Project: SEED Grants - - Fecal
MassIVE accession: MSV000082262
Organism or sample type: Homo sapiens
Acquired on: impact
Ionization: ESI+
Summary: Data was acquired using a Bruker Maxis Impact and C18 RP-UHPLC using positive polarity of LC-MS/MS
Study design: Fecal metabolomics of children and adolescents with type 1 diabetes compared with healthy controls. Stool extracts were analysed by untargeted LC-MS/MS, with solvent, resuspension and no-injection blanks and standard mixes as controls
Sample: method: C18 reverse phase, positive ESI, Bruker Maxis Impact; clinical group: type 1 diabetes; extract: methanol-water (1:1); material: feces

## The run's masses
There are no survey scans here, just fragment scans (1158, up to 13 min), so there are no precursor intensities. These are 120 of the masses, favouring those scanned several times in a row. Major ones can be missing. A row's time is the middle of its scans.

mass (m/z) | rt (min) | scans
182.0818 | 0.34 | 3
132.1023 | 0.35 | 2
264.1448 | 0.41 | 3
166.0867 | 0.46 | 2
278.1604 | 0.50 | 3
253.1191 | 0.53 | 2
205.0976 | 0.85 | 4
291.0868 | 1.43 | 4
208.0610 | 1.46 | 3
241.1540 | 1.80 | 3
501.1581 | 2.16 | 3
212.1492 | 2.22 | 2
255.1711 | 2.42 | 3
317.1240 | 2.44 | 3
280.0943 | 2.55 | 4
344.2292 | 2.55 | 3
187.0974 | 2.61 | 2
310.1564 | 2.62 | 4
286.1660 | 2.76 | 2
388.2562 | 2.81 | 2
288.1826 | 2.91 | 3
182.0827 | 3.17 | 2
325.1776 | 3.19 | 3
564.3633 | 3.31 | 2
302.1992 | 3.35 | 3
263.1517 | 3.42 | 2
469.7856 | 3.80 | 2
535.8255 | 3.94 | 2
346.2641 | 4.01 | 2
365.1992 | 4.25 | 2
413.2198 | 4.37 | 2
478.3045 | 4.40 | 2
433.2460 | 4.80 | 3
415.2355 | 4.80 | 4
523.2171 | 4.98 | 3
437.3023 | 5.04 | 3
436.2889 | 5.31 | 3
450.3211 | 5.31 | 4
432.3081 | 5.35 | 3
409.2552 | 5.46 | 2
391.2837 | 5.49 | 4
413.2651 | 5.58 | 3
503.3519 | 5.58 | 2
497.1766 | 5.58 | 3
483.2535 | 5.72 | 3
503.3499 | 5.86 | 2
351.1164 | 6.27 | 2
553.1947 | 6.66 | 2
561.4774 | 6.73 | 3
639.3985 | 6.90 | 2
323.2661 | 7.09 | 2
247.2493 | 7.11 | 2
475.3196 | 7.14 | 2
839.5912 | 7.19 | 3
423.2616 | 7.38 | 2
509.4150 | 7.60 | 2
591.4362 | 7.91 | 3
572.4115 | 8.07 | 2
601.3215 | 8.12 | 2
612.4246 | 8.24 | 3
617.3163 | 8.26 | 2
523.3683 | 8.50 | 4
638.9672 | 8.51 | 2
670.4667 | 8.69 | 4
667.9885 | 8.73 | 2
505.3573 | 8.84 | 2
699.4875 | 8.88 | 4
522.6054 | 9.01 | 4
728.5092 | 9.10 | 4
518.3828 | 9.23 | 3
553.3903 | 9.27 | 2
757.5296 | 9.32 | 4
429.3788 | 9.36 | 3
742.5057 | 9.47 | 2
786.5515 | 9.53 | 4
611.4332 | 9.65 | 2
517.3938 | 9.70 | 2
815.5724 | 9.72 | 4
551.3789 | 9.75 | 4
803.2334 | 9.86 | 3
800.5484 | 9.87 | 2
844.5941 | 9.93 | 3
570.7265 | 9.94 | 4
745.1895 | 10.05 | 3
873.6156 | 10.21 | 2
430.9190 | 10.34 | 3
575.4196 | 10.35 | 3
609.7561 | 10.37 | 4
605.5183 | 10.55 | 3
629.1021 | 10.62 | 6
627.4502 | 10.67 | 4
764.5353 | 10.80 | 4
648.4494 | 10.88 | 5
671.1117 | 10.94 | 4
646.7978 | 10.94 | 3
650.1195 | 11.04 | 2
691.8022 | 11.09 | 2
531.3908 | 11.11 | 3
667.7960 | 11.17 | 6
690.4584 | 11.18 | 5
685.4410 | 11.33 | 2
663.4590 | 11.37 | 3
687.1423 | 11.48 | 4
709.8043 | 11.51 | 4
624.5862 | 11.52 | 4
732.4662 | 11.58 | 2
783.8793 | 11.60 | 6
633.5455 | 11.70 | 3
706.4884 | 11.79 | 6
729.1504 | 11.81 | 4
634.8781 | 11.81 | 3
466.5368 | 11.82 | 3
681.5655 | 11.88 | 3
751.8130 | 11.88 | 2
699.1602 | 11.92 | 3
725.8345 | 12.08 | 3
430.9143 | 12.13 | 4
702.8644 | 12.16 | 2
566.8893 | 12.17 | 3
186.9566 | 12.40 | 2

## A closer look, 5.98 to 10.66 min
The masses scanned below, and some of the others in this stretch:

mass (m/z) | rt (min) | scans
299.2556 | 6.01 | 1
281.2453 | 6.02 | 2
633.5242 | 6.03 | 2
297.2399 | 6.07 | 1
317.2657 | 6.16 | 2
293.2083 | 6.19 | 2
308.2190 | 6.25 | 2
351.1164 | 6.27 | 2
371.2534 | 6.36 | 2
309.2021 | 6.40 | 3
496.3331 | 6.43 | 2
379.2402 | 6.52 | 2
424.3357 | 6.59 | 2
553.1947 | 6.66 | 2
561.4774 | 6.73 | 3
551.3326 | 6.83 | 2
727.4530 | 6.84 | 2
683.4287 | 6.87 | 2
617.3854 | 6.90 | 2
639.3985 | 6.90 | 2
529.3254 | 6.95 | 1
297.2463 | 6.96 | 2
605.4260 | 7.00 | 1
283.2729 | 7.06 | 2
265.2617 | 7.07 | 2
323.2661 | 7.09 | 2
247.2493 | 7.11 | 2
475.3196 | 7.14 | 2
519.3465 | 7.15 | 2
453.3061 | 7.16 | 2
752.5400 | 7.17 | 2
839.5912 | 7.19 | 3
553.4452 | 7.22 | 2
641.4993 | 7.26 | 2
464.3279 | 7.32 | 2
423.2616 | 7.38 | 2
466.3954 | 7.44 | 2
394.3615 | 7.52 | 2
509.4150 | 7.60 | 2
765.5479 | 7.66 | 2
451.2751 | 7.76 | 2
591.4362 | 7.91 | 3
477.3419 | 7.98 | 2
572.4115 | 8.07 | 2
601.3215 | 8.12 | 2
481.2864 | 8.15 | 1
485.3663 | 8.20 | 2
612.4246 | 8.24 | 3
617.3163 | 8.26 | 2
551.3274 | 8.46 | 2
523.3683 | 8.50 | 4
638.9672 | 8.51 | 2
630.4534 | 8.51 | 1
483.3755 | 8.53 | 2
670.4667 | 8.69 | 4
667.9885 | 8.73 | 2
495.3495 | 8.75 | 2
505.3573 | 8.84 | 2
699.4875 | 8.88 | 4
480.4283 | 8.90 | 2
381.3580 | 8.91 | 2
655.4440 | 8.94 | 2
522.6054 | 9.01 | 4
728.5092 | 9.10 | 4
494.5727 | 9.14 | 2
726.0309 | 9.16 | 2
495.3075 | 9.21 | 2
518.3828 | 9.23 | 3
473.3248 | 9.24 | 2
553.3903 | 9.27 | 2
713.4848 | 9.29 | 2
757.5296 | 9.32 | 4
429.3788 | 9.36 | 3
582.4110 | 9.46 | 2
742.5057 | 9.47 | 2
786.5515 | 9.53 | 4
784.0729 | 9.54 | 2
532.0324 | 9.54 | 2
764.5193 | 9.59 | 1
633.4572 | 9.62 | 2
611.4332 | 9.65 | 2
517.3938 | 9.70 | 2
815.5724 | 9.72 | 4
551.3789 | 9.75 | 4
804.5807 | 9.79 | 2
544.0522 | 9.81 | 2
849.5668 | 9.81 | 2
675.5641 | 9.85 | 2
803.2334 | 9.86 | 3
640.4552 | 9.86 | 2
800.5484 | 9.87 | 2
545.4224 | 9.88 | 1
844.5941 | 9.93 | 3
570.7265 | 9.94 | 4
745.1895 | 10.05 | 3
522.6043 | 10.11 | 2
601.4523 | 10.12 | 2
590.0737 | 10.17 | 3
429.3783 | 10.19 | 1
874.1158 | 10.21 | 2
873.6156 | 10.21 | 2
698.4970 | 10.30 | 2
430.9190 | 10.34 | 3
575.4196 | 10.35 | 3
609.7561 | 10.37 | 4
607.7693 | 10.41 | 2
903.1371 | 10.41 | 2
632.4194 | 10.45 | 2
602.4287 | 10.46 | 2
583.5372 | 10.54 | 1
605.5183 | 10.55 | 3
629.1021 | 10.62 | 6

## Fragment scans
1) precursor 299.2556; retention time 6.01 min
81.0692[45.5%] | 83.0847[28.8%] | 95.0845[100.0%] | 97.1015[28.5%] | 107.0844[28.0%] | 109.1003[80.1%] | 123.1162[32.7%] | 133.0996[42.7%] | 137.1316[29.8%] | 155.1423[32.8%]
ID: Best ion formula, uncertain: C18H35O3+. Another ion of the same compound would help confirm this.
Fragment ions:
81.0692 C6H9+
83.0847 C6H11+
95.0845 C7H11+
97.1015 C7H13+
107.0844 C8H11+
109.1003 C8H13+
123.1162 C9H15+
133.0996 C10H13+
137.1316 C10H17+
155.1423 C10H19O+

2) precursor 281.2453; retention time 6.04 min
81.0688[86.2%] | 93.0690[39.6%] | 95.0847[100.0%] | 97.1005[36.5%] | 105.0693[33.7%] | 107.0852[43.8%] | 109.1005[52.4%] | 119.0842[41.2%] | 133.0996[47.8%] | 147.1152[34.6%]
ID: The ion is C18H33O2+. This scan alone may not settle the call.
Fragment ions:
81.0688 C6H9+
93.0690 C7H9+
95.0847 C7H11+
97.1005 C7H13+
105.0693 C8H9+
107.0852 C8H11+
109.1005 C8H13+
119.0842 C9H11+
133.0996 C10H13+
147.1152 C11H15+

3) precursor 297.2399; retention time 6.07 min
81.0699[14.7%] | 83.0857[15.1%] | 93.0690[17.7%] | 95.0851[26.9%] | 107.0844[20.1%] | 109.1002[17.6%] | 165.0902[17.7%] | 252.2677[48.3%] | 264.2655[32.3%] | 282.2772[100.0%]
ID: Best ion formula, uncertain: C18H33O3+. Much of the strong signal is not assigned to this ion.

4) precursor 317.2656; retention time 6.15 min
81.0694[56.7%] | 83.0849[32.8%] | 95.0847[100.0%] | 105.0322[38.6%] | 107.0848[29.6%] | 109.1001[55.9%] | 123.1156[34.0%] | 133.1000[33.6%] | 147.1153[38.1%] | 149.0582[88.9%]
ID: [M+H]+ of C18H36O4; a weak lead is 9,10-Dihydroxystearic acid, CCCCCCCCC(O)C(O)CCCCCCCC(=O)O or something close to it. Likely class: Fatty Acyls.
Fragment ions:
81.0694 C6H9+
83.0849 C6H11+
95.0847 C7H11+
107.0848 C8H11+
109.1001 C8H13+
123.1156 C9H15+
133.1000 C10H13+
147.1153 C11H15+

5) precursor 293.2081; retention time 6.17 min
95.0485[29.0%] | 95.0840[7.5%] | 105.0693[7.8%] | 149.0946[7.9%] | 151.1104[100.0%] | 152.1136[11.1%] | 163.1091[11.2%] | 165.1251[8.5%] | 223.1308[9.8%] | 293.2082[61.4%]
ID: Best ion formula, uncertain: C16H30NaO3+. This scan alone may not settle the call.
Fragment ions:
163.1091 C9H16NaO+
165.1251 C9H18NaO+
223.1308 C11H20NaO3+
293.2082 C16H30NaO3+ precursor

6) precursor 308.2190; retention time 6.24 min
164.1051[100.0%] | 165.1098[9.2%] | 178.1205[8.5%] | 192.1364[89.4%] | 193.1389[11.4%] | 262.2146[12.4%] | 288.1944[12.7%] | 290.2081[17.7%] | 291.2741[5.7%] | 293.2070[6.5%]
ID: Likely formula C18H29NO3 ([M+H]+, ion C18H30NO3+).

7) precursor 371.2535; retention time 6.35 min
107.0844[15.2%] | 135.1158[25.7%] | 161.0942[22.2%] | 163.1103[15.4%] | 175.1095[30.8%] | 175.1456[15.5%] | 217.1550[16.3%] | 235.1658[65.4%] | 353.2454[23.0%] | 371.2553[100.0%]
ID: The ion is C24H35O3+.

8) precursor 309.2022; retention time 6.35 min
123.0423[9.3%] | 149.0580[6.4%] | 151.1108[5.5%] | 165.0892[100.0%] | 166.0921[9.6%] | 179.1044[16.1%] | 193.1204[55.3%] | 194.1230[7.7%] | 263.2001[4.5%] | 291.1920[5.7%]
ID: Likely formula C18H28O4 ([M+H]+, ion C18H29O4+). Much of the strong signal is not assigned to this ion.

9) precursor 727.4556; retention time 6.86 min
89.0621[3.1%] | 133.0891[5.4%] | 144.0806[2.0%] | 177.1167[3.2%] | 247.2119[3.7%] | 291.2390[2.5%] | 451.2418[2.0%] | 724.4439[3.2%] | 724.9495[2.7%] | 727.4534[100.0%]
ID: Best ion formula, uncertain: C37H68NaO12+. Another ion of the same compound would help confirm this.

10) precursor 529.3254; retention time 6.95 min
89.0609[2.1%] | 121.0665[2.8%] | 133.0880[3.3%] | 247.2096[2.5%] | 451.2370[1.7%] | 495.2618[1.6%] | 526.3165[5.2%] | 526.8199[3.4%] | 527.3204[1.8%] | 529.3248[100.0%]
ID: Best ion formula, uncertain: C26H51NaO7P+. Another ion of the same compound would help confirm this.

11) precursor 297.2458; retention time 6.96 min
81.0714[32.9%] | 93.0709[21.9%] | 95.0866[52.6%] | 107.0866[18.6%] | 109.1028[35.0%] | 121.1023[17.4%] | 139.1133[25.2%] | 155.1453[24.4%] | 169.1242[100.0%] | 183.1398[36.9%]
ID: Best ion formula, uncertain: C18H33O3+. This scan alone may not settle the call.
Fragment ions:
81.0714 C6H9+
93.0709 C7H9+
95.0866 C7H11+
107.0866 C8H11+
109.1028 C8H13+
121.1023 C9H13+
139.1133 C9H15O+
169.1242 C10H17O2+
183.1398 C11H19O2+

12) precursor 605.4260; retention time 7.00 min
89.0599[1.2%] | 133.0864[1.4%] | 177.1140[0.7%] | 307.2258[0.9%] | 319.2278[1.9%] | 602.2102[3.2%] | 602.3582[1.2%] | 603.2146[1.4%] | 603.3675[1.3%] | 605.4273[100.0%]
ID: Best ion formula, uncertain: C30H62NaO10+. This scan alone may not settle the call.

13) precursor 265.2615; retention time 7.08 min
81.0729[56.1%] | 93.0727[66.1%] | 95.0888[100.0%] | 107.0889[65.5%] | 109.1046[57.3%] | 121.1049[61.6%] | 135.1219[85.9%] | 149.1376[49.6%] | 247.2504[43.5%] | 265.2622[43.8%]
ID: Best ion formula, uncertain: C17H33N2+. Much of the strong signal is not assigned to this ion.

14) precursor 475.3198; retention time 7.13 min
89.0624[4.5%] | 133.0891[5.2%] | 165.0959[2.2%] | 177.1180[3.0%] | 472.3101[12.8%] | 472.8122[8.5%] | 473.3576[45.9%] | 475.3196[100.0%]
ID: Best ion formula, uncertain: C27H43N2O5+. The call may need more than this one scan.

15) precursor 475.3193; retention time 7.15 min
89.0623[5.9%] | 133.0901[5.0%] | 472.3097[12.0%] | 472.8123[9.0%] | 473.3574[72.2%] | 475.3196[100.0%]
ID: Best ion formula, uncertain: C27H43N2O5+. The call may need more than this one scan.

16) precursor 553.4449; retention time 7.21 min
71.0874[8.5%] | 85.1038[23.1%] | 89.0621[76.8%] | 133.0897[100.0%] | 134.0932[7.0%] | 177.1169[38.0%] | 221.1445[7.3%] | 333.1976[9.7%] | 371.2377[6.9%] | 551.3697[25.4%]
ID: Best ion formula, uncertain: C28H61N2O8+. Another ion of the same compound would help confirm this.
Fragment ions:
71.0874 C5H11+
371.2377 C15H35N2O8+

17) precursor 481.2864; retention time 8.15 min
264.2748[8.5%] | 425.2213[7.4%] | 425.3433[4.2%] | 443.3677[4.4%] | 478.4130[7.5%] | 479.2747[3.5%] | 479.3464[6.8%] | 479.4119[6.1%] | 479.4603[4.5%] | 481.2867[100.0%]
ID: Best ion formula, uncertain: C32H37N2O2+. This scan alone may not settle the call.

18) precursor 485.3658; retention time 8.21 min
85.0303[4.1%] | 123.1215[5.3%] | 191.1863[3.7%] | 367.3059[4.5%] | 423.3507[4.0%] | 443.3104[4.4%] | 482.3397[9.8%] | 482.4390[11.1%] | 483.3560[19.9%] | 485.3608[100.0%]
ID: The ion is C29H50NaO4+. Another ion of the same compound would help confirm this.

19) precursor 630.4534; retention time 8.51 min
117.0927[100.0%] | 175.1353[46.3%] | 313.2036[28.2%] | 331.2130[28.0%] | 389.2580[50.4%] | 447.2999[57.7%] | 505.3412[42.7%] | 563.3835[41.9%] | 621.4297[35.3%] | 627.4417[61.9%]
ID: Best ion formula, uncertain: C32H65NNaO9+. Another ion of the same compound would help confirm this.
Fragment ions:
117.0927 C6H13O2+
313.2036 C17H29O5+
389.2580 C20H37O7+
447.2999 C23H43O8+

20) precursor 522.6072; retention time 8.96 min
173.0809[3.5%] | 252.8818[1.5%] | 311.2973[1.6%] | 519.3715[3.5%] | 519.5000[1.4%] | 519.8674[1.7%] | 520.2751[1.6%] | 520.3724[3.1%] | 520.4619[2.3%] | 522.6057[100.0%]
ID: Likely inorganic or metal-containing ion. This scan alone may not settle the call.

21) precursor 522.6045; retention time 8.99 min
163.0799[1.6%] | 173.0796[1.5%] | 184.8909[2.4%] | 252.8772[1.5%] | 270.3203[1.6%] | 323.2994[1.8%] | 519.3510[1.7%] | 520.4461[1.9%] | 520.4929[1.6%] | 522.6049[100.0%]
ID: Likely inorganic or metal-containing ion. This scan alone may not settle the call.

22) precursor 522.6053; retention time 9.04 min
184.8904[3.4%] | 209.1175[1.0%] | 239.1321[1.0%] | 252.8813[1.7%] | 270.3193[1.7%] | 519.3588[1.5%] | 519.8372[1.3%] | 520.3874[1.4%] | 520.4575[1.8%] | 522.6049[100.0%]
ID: Likely inorganic or metal-containing ion. This scan alone may not settle the call.

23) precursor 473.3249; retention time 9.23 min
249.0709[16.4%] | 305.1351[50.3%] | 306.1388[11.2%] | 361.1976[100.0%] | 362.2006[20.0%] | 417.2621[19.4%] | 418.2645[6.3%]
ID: Likely formula C29H45O3P ([M+H]+, ion C29H46O3P+).

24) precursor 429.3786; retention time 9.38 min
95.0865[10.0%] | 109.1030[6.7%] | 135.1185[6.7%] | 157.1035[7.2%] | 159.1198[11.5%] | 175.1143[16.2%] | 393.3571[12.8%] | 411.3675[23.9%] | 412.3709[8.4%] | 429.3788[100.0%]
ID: [M+H]+ of C29H48O2; a weak lead is CCC(CCC(C)C1CCC2C3C(=O)C=C4CC(O)CCC4(C)C3CCC12C)C(C)C or something close to it.

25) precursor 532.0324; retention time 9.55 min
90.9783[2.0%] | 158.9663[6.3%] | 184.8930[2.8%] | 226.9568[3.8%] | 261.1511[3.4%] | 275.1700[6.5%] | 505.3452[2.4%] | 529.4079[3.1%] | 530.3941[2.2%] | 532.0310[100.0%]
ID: Likely inorganic or metal-containing ion. This scan alone may not settle the call.

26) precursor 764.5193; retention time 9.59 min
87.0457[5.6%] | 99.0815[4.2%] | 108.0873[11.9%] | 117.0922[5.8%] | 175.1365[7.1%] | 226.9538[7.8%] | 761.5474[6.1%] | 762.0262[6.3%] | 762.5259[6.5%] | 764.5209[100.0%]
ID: Best ion formula, uncertain: C43H75NO8P+. This scan alone may not settle the call.

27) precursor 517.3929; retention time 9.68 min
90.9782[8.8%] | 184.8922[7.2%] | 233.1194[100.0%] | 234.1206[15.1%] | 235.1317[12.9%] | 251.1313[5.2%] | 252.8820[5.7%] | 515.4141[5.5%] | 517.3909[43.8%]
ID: Likely formula C30H54O5 ([M+Na]+, ion C30H54NaO5+). This scan alone may not settle the call.
Fragment ions:
90.9782 C3NaO2+
233.1194 C14H17O3+
517.3909 C30H54NaO5+ precursor

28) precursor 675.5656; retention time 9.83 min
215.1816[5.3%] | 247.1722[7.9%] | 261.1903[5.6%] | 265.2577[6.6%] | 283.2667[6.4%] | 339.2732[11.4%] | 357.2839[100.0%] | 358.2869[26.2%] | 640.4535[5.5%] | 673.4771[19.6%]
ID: Likely formula C42H74O6 ([M+H]+, ion C42H75O6+). Much of the strong signal is not assigned to this ion.

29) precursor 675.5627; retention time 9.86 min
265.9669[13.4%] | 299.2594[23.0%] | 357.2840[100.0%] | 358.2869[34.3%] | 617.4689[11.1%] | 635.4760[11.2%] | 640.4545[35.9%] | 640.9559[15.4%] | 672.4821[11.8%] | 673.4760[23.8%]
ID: Best ion formula, uncertain: C42H75O6+. This scan alone may not settle the call. Much of the strong signal is not assigned to this ion.

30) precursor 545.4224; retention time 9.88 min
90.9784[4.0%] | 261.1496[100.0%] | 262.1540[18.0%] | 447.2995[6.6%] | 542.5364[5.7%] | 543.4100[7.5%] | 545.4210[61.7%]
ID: Likely formula C32H58O5 ([M+Na]+, ion C32H58NaO5+).
Fragment ions:
90.9784 C3NaO2+
545.4210 C32H58NaO5+ precursor
Chance of each structure for C32H58O5 [M+Na]+:
CCCCCCCCCCCCCCCCCC(=O)OC1CCC(C)C23OC(C)C(CC(O)C12C)C3O (in silico): 0.04
CCCCCCCCCCCCCCCCCC(=O)OC1CCC(O)C2CC(=O)OC(C)CCCCC12 (in silico): 0.03
CCCCCCCCCCCCCCCCCOC1OC2OC3(C)CCC4C(C)CCC(C1C)C24OO3 (in silico): 0.03
other: 0.90

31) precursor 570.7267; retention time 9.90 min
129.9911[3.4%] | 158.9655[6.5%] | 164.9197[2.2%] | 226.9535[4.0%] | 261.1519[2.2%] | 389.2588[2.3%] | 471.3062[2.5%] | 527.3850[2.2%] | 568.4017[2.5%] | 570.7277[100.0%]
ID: Likely inorganic or metal-containing ion. This scan alone may not settle the call.

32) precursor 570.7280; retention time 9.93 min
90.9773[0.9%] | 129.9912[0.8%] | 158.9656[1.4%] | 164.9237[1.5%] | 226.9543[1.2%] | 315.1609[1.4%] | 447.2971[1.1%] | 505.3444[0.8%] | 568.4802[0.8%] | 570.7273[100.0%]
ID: Likely inorganic or metal-containing ion. This scan alone may not settle the call.

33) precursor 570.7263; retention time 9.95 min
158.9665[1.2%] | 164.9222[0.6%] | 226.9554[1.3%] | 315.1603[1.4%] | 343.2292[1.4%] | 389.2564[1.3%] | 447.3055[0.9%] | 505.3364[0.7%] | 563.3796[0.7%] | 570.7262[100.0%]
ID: Likely inorganic or metal-containing ion. This scan alone may not settle the call.

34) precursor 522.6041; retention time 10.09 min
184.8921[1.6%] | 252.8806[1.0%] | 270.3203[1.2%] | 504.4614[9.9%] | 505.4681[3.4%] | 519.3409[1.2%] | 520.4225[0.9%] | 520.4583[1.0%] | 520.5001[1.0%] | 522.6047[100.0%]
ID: Likely inorganic or metal-containing ion. This scan alone may not settle the call.

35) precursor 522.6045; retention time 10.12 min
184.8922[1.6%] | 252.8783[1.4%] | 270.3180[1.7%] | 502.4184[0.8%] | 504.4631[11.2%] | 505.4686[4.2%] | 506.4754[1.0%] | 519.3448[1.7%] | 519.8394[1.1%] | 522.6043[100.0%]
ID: Likely inorganic or metal-containing ion. This scan alone may not settle the call.

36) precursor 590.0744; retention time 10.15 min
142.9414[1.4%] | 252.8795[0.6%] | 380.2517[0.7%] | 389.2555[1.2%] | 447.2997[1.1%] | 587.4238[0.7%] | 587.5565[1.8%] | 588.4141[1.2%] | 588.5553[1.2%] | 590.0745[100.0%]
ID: Likely inorganic or metal-containing ion. This scan alone may not settle the call.

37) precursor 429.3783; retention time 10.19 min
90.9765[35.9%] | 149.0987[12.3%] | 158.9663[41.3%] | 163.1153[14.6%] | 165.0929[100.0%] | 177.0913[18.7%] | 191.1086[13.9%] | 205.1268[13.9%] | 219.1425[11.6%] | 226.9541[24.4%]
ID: Best ion formula, uncertain: C29H49O2+. This scan alone may not settle the call. Much of the strong signal is not assigned to this ion.

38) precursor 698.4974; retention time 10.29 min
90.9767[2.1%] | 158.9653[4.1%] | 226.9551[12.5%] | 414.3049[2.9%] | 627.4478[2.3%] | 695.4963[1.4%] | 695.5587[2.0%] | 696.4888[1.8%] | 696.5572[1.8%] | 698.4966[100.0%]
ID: Likely inorganic or metal-containing ion. This scan alone may not settle the call.

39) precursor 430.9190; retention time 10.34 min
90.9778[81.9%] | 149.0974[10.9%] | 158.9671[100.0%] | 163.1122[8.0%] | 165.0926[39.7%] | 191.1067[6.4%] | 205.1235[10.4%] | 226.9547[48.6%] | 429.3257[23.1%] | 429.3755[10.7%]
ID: Likely inorganic or metal-containing ion.

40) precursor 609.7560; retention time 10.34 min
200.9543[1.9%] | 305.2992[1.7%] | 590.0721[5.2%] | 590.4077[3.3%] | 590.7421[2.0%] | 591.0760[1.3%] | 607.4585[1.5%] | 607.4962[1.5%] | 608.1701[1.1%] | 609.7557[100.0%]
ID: Likely inorganic or metal-containing ion. This scan alone may not settle the call.

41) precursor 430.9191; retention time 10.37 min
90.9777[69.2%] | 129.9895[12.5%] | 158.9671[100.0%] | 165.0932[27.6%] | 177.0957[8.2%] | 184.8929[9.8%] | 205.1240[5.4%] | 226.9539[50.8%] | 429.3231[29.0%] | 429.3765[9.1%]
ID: Likely inorganic or metal-containing ion. This scan alone may not settle the call.

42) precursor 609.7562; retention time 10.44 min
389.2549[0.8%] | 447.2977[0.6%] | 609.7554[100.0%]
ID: Likely inorganic or metal-containing ion. This scan alone may not settle the call.

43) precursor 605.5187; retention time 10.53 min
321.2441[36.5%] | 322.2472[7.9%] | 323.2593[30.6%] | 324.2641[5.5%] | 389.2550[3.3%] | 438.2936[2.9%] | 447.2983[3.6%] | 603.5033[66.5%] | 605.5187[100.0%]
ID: Best ion formula, uncertain: C36H70NaO5+. Another ion of the same compound would help confirm this.

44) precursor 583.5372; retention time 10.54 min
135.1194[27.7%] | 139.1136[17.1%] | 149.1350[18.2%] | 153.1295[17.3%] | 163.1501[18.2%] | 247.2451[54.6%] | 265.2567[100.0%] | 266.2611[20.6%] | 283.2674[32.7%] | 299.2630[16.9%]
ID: Likely formula C36H70O5 ([M+H]+, ion C36H71O5+). Much of the strong signal is not assigned to this ion.

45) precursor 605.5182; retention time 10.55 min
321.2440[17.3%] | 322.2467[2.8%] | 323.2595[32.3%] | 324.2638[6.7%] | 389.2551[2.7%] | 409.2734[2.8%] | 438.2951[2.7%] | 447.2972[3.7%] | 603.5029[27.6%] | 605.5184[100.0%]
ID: Appears at about the same time as scan 44, and the two masses fit one molecule, C36H70O5, as [M+H]+ there and [M+Na]+ here. The ion is then C36H70NaO5+.

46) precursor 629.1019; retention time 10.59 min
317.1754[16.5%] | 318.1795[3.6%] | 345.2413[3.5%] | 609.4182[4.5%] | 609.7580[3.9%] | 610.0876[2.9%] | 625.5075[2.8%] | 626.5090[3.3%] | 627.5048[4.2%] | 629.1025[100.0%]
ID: Likely inorganic or metal-containing ion. This scan alone may not settle the call.

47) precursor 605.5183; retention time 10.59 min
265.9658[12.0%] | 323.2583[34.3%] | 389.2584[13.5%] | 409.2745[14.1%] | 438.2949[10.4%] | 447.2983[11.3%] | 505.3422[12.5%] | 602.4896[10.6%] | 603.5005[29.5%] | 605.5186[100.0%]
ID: Comes out with scan 44, and the two masses fit one molecule, C36H70O5, as [M+H]+ there and [M+Na]+ here. So this ion is probably C36H70NaO5+.

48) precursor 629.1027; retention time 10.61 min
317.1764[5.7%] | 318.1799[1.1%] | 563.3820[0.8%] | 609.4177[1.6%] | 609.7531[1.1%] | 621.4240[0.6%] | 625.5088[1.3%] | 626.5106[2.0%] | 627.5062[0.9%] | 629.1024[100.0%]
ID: Likely inorganic or metal-containing ion. This scan alone may not settle the call.

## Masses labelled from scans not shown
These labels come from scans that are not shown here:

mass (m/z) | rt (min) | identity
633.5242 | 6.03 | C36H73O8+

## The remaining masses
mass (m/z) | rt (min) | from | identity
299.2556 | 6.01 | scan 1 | tentatively C18H35O3+
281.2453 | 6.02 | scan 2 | probably C18H33O2+
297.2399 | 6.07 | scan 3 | tentatively C18H33O3+ (the spectrum may be mixed)
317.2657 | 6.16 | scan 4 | tentatively 9,10-Dihydroxystearic acid or an isomer, C18H36O4 [M+H]+
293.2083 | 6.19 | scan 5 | tentatively C16H30NaO3+
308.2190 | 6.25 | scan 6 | probably C18H29NO3 [M+H]+
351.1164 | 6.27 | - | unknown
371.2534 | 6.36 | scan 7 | probably C24H35O3+
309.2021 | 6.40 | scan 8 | probably C18H28O4 [M+H]+ (the spectrum may be mixed)
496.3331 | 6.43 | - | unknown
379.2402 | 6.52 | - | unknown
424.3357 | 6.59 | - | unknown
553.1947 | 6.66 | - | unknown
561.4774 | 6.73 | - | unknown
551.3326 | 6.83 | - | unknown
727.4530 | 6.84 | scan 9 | tentatively C37H68NaO12+, in a PEG-type series, so probably a contaminant
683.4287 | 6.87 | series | likely a PEG-type polymer or detergent, one of a series with steps of C2H4O
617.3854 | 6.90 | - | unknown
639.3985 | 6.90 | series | likely a PEG-type polymer or detergent, one of a series with steps of C2H4O
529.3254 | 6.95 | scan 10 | tentatively C26H51NaO7P+
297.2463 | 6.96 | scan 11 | tentatively C18H33O3+
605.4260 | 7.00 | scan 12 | tentatively C30H62NaO10+
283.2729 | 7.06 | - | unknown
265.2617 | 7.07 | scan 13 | tentatively C17H33N2+ (the spectrum may be mixed)
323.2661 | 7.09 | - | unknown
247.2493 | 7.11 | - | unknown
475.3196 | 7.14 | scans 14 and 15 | tentatively C27H43N2O5+
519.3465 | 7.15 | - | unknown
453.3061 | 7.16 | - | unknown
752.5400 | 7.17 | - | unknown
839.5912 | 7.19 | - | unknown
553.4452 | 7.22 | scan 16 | tentatively C28H61N2O8+
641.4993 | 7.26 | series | likely a PEG-type polymer or detergent, one of a series with steps of C2H4O
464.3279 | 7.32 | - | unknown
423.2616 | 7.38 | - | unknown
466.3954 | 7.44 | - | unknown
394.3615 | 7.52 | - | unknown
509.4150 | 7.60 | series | likely a PEG-type polymer or detergent, one of a series with steps of C2H4O
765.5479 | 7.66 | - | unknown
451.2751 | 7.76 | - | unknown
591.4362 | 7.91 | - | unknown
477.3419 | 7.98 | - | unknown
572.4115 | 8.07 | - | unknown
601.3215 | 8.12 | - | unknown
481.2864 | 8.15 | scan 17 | tentatively C32H37N2O2+
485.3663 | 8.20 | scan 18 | probably C29H50NaO4+
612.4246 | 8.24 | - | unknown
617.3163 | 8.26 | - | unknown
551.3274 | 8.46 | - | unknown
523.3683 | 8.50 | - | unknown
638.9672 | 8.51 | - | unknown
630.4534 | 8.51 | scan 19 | tentatively C32H65NNaO9+
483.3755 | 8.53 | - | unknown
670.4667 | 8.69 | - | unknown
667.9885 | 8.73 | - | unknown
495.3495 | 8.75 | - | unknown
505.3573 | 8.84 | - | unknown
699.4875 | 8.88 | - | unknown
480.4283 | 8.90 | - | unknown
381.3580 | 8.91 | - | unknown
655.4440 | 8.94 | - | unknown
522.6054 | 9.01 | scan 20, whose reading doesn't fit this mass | unknown
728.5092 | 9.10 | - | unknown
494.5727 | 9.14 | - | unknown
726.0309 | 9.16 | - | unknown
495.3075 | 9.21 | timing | probably [M+Na]+ of the molecule that gives 473.3248 (C29H45O3P)
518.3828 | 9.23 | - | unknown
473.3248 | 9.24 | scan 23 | probably C29H45O3P [M+H]+
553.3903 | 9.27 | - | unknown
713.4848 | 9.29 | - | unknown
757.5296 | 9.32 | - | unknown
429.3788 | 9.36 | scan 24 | tentatively CCC(CCC(C)C1CCC2C3C(=O)C=C4CC(O)CCC4(C)C3CCC12C)C(C)C or an isomer, C29H48O2 [M+H]+
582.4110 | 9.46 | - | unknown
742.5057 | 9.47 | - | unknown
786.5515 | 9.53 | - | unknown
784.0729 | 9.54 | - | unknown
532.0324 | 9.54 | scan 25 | probably an inorganic or metal-containing ion
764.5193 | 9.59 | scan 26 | tentatively C43H75NO8P+
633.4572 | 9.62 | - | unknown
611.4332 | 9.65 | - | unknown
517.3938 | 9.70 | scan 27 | probably C30H54O5 [M+Na]+
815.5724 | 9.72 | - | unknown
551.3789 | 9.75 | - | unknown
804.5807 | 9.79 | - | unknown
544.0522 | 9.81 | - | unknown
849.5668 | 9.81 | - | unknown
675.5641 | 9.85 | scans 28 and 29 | probably C42H74O6 [M+H]+ (the spectrum may be mixed)
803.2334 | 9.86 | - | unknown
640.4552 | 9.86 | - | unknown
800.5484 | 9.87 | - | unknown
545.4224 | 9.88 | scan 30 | probably C32H58O5 [M+Na]+
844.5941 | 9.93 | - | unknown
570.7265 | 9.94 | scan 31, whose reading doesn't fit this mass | unknown
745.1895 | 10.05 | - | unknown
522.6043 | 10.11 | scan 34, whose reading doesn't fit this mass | unknown
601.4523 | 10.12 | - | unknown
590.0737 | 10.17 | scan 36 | probably an inorganic or metal-containing ion
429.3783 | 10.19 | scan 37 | tentatively C29H49O2+ (the spectrum may be mixed)
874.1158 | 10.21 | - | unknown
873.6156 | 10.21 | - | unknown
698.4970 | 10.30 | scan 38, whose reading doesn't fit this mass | unknown
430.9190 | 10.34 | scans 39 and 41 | probably an inorganic or metal-containing ion
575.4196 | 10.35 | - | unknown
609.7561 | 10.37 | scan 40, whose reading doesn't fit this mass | unknown
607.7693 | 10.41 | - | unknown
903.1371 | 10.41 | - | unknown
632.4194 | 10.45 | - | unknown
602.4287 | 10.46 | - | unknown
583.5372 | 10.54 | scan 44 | probably C36H70O5 [M+H]+ (the spectrum may be mixed)
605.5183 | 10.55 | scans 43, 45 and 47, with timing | probably [M+Na]+ of the molecule that gives 583.5372 (C36H70O5)
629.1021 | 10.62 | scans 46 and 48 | probably an inorganic or metal-containing ion

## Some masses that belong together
- At 9.24 min, 2 masses probably come from one molecule, C29H45O3P: 473.3248 [M+H]+ and 495.3075 [M+Na]+.
- At 10.54 min, 2 masses probably come from one molecule, C36H70O5: 583.5372 [M+H]+ and 605.5183 [M+Na]+.